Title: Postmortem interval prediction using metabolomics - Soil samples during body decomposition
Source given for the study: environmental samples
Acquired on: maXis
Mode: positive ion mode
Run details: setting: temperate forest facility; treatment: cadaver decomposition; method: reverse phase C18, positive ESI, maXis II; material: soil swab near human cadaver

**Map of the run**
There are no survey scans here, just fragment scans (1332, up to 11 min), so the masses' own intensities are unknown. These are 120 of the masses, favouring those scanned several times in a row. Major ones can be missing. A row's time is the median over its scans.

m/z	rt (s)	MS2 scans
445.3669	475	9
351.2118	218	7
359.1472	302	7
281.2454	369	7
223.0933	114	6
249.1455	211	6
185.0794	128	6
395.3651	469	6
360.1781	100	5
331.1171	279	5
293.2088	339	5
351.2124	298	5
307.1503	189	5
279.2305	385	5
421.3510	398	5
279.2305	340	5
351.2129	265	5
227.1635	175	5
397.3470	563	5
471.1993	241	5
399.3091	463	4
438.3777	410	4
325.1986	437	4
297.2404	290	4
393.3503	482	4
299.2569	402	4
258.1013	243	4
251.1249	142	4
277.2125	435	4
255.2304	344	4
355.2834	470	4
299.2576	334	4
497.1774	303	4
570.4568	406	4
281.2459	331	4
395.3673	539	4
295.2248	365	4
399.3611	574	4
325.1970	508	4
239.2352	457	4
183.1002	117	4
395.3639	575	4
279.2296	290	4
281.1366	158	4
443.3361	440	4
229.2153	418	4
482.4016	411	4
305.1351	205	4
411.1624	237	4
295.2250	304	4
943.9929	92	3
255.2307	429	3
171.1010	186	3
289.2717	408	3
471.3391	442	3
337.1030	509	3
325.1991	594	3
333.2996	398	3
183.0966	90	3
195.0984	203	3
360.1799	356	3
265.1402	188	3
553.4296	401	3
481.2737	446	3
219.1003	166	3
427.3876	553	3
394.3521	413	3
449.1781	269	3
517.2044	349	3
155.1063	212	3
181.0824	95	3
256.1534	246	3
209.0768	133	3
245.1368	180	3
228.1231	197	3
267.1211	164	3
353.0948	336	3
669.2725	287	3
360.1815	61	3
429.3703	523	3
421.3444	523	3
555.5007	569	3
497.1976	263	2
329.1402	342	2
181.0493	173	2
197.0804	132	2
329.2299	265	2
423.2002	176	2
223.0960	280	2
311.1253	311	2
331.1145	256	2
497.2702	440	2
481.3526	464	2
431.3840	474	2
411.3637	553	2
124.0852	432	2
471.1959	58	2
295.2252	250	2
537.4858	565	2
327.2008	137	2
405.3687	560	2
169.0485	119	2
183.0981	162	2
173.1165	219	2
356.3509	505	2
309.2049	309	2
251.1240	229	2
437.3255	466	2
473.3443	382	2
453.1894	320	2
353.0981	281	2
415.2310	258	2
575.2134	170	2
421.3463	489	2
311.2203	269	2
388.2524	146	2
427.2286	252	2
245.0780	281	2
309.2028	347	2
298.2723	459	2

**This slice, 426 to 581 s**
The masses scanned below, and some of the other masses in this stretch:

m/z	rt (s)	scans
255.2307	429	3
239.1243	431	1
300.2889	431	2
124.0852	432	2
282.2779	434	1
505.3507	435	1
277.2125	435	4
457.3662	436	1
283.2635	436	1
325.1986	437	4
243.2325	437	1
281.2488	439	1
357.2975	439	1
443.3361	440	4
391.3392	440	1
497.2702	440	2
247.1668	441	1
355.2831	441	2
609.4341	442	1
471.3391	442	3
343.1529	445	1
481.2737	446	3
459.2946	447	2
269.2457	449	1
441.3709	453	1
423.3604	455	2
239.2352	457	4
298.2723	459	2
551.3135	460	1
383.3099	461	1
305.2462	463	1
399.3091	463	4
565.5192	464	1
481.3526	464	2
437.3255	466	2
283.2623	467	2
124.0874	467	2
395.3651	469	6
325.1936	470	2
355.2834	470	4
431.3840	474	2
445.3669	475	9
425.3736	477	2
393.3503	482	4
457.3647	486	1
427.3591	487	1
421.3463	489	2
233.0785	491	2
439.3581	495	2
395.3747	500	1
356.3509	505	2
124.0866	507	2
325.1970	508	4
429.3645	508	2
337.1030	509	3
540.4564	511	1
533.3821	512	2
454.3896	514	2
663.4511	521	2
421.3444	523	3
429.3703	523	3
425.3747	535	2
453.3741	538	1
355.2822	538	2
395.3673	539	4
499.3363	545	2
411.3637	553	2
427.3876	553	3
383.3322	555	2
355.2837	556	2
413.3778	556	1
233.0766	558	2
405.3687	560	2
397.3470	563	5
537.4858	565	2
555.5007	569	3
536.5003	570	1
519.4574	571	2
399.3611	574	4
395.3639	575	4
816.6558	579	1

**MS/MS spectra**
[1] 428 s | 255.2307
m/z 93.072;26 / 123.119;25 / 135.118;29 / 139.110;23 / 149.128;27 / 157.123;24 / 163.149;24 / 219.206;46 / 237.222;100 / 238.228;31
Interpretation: Ion formula C16H31O2+; adduct and structure open. Confidence 0.99.
Peaks: 237.222 C16H29O+ (loss of H2O) | 157.123 C9H17O2+ (loss of C7H14) | 139.110 C9H15O+ (loss of C7H16O) | 135.118 C10H15+ | 93.072 C7H9+

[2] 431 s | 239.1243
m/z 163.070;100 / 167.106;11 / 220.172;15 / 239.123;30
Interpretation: Ion formula C13H19O4+; adduct and structure open. This scan alone may not settle the call. Much of the strong signal is not assigned to this ion.

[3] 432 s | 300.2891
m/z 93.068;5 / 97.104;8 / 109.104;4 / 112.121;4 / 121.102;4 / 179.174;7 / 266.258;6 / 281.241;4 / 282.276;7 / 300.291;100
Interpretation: Best ion formula, uncertain: C18H38NO2+.

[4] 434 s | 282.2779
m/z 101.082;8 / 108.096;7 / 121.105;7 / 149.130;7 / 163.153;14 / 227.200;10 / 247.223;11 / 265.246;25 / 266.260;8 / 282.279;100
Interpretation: Best ion formula, uncertain: C18H36NO+. This scan alone may not settle the call.

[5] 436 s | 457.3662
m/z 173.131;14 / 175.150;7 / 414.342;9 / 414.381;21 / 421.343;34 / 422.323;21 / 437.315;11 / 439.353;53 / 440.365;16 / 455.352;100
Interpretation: Ion formula C30H49O3+; adduct and structure open.

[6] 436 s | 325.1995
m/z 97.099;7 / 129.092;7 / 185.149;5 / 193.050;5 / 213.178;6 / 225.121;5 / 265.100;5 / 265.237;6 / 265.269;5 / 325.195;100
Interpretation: By mass alone: 97.099 C7H13+. No formula scored well. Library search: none.

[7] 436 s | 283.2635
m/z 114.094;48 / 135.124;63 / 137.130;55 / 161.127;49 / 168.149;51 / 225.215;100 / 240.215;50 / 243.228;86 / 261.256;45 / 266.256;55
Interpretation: Best ion formula, uncertain: C18H35O2+. Much of the strong signal is not assigned to this ion.

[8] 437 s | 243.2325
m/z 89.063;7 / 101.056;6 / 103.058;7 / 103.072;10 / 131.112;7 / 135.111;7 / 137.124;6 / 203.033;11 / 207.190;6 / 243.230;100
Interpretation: Best ion formula, uncertain: C15H31O2+.

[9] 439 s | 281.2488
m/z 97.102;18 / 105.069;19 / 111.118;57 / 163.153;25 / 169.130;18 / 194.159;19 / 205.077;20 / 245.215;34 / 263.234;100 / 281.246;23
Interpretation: Best ion formula, uncertain: C18H33O2+.

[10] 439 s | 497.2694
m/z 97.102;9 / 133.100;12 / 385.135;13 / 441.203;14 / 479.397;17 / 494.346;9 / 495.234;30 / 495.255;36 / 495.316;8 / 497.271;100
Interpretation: By mass alone: 97.102 C7H13+. No formula scored well. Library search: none.

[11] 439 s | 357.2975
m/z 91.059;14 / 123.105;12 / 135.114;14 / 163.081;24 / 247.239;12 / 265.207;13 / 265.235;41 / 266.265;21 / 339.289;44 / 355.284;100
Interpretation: Ion formula C21H41O4+; adduct and structure open. This scan alone may not settle the call.

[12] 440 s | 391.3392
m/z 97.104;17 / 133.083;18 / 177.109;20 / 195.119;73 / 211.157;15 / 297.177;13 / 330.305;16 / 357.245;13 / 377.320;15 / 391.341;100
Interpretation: Best ion formula, uncertain: C22H47O5+. Much of the strong signal is not assigned to this ion.

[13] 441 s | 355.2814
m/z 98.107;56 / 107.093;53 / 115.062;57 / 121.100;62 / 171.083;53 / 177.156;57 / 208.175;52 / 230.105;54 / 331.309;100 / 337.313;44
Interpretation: No formula scored well. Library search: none.

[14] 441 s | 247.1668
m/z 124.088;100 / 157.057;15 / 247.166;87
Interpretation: Ion formula C12H19N6+; adduct and structure open. This scan alone may not settle the call. Confidence 0.93.
Peaks: 247.166 C12H19N6+ precursor | 124.088 C6H10N3+ (loss of C6H9N3)

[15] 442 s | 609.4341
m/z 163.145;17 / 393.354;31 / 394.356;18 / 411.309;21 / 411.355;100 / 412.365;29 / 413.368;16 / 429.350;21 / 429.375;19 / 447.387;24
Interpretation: Mass differences fit C6H10O5 to 447.387, C6H12O6 to 429.375. No formula scored well. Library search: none.

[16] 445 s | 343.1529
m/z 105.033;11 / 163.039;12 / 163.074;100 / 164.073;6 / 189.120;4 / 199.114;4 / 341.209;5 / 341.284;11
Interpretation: [M+H]+ of C20H22O5; best candidate, uncertain: Di(propylene glycol) dibenzoate, CC(COCC(C)OC(=O)c1ccccc1)OC(=O)c1ccccc1. This scan alone may not settle the call. Confidence 0.57.
Ranked candidates for C20H22O5 [M+H]+: Di(propylene glycol) dibenzoate, CC(COCC(C)OC(=O)c1ccccc1)OC(=O)c1ccccc1 0.57 | 2-(2-benzoyloxypropoxy)propyl benzoate, CC(COC(=O)c1ccccc1)OCC(C)OC(=O)c1ccccc1 0.10 | 3-(3-benzoyloxypropoxy)propyl benzoate, O=C(OCCCOCCCOC(=O)c1ccccc1)c1ccccc1 0.09 | 2-(1-benzoyloxypropan-2-yloxy)propyl benzoate, CC(COC(=O)c1ccccc1)OC(C)COC(=O)c1ccccc1 0.08 | something else 0.16
Peaks: 163.074 C10H11O2+ (loss of C10H12O3) | 163.039 C9H7O3+ (loss of C11H16O2) | 105.033 C7H5O+

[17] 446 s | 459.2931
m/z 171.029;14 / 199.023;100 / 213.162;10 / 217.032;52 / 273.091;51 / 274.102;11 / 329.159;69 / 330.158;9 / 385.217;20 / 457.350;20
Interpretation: Ion C24H43O8+, likely [M+H]+ of C24H42O8; structure open. Confidence 0.93. Likely class: Carboxylic acids and derivatives.
Ranked candidates for C24H42O8 [M+H]+: tetrabutyl butane-1,2,3,4-tetracarboxylate, CCCCOC(=O)CC(C(=O)OCCCC)C(CC(=O)OCCCC)C(=O)OCCCC 0.40 | tetrakis(2-methylpropyl) butane-1,2,3,4-tetracarboxylate, CC(C)COC(=O)CC(C(=O)OCC(C)C)C(CC(=O)OCC(C)C)C(=O)OCC(C)C 0.10 | tetrabutan-2-yl butane-1,2,3,4-tetracarboxylate, CCC(C)OC(=O)CC(C(=O)OC(C)CC)C(CC(=O)OC(C)CC)C(=O)OC(C)CC 0.04 | tetrabutyl butane-1,2,2,4-tetracarboxylate, CCCCOC(=O)CCC(CC(=O)OCCCC)(C(=O)OCCCC)C(=O)OCCCC 0.04 | something else 0.42
Peaks: 329.159 C16H25O7+ (loss of C8H18O) | 217.032 C8H9O7+ | 213.162 C16H21+ | 199.023 C8H7O6+ | 171.029 C7H7O5+

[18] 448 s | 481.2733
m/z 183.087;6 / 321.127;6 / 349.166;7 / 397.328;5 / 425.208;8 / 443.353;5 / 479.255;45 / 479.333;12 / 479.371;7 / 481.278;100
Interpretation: Comes out with scan 17, and together they fit one molecule, C24H42O8, as [M+H]+ there and [M+Na]+ here. That would make the ion C24H42NaO8+.

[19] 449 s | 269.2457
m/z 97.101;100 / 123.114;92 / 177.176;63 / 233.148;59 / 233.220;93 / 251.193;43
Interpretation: Best ion formula, uncertain: C17H33O2+. This scan alone may not settle the call.

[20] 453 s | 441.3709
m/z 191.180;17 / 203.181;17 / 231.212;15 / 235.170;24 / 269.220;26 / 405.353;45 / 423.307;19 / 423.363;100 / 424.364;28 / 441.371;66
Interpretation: Ion formula C30H49O2+; adduct and structure open. Confidence 0.99.
Ranked candidates: Protopanaxatriol, CC(C)=CCCC(C)(O)C1CCC2(C)C1C(O)CC1C3(C)CCC(O)C(C)(C)C3C(O)CC12C as [M+H-2H2O]+ 0.07 | rubiyunnanol B, CC(C)C1CC=C2C1(C)CCC1(C)C3C(=CCC21C)C1(C)CCC(O)C(C)(C)C1CC3O as [M+H]+ 0.04 | rubiyunnanol A, CC(C)C1CC(O)C2C1(C)CCC1(C)C3=CCC4C(C)(CCC(O)C4(C)C)C3=CCC21C as [M+H]+ 0.04 | something else 0.85
Peaks: 441.371 C30H49O2+ precursor | 423.363 C30H47O+ (loss of H2O) | 405.353 C30H45+ (loss of 2 H2O) | 235.170 C15H23O2+ | 231.212 C17H27+ | 203.181 C15H23+ | 191.180 C14H23+

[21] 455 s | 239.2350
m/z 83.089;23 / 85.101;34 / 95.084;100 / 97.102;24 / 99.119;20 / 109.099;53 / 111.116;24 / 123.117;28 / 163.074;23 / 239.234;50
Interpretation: Ion formula C16H31O+; adduct and structure open. Confidence 1.00.
Peaks: 123.117 C9H15+ (loss of C7H16O) | 111.116 C8H15+ (loss of C8H16O) | 109.099 C8H13+ (loss of C8H18O) | 97.102 C7H13+ (loss of C9H18O) | 95.084 C7H11+ (loss of C9H20O) | 85.101 C6H13+ (loss of C10H18O)

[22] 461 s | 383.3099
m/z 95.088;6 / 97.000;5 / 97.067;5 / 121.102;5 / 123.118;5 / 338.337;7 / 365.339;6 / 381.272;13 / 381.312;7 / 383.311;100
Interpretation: By mass alone: 123.118 C9H15+, 121.102 C9H13+. No formula scored well. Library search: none.

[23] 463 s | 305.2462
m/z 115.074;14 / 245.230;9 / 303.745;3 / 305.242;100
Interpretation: Ion formula C18H34NaO2+; adduct and structure open. This ion alone may not settle the call. Confidence 0.96.
Peaks: 305.242 C18H34NaO2+ precursor | 115.074 C6H11O2+ (loss of C12H23Na)

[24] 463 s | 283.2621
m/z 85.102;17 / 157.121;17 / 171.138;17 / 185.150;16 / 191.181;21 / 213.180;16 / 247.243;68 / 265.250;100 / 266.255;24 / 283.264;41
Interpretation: Ion formula C18H35O2+; adduct and structure open. Confidence 1.00.
Peaks: 283.264 C18H35O2+ precursor | 265.250 C18H33O+ (loss of H2O) | 247.243 C18H31+ (loss of 2 H2O) | 171.138 C10H19O2+ (loss of C8H16) | 157.121 C9H17O2+ (loss of C9H18) | 85.102 C6H13+ (loss of C12H22O2)

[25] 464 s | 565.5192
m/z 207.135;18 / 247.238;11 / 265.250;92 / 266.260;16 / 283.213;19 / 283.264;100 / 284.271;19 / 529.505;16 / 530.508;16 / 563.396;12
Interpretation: Ion formula C36H69O4+; adduct and structure open. Confidence 1.00.
Peaks: 283.264 C18H35O2+ | 265.250 C18H33O+

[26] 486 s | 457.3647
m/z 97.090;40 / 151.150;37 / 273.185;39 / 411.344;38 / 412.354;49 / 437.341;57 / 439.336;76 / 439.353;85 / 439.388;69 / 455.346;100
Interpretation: Mass differences fit H2O to 439.353. By mass alone: 151.150 C11H19+. No formula scored well. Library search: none.

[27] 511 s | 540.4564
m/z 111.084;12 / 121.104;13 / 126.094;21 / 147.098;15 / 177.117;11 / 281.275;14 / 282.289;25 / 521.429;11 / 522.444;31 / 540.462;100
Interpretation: Mass differences fit H2O to 522.444. No formula scored well. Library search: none.

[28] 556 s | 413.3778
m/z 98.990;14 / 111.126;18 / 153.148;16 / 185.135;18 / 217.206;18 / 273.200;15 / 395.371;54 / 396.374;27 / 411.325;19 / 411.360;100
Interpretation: Mass differences fit H2O to 395.371. Candidate ion formulas, none certain: C29H49O+, score 0.74. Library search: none.

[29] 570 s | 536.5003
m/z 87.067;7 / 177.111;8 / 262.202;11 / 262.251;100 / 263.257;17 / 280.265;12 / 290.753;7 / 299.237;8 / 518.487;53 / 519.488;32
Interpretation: Tentatively the lipid Cer 34:2;O2 (C34H65NO3, [M+H]+). This scan alone may not settle the call. Confidence 0.62.
Peaks: 518.487 C34H64NO2+ (loss of H2O) | 280.265 C18H34NO+ | 262.251 C18H32N+

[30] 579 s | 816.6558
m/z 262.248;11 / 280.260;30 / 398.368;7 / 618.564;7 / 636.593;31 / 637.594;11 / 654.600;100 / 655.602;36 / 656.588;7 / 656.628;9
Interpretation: Ion C46H90NO10+, likely [M+H]+ of C46H89NO10; structure open. Confidence 0.91. Likely class: Sphingolipids.
Peaks: 656.628 C44H82NO2+ | 656.588 C39H78NO6+ (loss of C7H12O4) | 654.600 C40H80NO5+ (loss of C6H10O5) | 636.593 C40H78NO4+ (loss of C6H12O6) | 618.564 C36H76NO6+ (loss of C10H14O4) | 280.260 C18H34NO+

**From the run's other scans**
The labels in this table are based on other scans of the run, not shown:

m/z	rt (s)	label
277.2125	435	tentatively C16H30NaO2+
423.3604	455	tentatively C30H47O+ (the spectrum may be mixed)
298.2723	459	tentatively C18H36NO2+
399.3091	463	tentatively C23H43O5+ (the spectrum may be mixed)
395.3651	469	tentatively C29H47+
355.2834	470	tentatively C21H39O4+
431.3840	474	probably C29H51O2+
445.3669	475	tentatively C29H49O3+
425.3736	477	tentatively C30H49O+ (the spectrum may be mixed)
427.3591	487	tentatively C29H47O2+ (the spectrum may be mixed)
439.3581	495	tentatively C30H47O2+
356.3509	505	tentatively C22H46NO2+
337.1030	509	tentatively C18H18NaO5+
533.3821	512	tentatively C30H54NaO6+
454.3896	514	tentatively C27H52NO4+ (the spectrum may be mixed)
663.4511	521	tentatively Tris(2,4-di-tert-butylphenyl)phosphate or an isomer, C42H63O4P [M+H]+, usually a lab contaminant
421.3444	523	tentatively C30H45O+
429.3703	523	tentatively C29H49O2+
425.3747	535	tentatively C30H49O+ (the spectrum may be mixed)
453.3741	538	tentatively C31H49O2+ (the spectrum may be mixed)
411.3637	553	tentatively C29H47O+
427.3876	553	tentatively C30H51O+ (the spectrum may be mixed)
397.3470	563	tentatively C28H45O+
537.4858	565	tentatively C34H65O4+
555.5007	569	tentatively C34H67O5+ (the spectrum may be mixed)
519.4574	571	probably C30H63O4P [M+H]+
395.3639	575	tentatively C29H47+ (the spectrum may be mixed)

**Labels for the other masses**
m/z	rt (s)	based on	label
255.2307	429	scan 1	C16H31O2+
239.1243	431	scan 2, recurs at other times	probably C13H19O4+ (the spectrum may be mixed) (perhaps background, or a peak's tail)
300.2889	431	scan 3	tentatively C18H38NO2+
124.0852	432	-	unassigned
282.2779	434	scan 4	tentatively C18H36NO+
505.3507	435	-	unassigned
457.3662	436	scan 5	probably C30H49O3+
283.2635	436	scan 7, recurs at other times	tentatively C18H35O2+ (the spectrum may be mixed) (perhaps background, or a peak's tail)
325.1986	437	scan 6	unassigned
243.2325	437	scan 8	tentatively C15H31O2+
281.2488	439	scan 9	tentatively C18H33O2+
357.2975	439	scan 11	probably C21H41O4+
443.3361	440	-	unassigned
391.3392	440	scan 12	tentatively C22H47O5+ (the spectrum may be mixed)
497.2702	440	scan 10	unassigned
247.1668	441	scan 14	probably C12H19N6+
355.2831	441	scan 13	unassigned
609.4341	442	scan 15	unassigned
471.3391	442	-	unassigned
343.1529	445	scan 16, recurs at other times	tentatively Di(propylene glycol) dibenzoate, C20H22O5 [M+H]+, usually a lab contaminant (perhaps background, or a peak's tail)
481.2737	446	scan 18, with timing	probably [M+Na]+ of the molecule that gives 459.2946 (C24H42O8)
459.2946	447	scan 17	probably C24H42O8 [M+H]+
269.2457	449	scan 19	tentatively C17H33O2+
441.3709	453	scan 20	C30H49O2+
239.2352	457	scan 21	C16H31O+
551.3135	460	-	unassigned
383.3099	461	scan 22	unassigned
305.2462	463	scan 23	probably C18H34NaO2+
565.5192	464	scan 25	C36H69O4+
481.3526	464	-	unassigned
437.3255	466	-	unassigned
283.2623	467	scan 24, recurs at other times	C18H35O2+ (perhaps background, or a peak's tail)
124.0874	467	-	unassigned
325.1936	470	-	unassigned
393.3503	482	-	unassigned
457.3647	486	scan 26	unassigned
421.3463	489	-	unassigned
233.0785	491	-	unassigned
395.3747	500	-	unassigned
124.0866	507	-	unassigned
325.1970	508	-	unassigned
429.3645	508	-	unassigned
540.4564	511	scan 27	unassigned
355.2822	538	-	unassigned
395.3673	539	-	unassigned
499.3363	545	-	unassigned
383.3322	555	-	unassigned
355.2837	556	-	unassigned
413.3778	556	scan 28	unassigned
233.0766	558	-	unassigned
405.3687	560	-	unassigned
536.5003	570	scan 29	tentatively Cer 34:2;O2, C34H65NO3 [M+H]+
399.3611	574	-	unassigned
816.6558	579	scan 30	probably C46H89NO10 [M+H]+

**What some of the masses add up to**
- At 447 s, 2 masses probably come from one molecule, C24H42O8: 459.2946 [M+H]+ and 481.2737 [M+Na]+.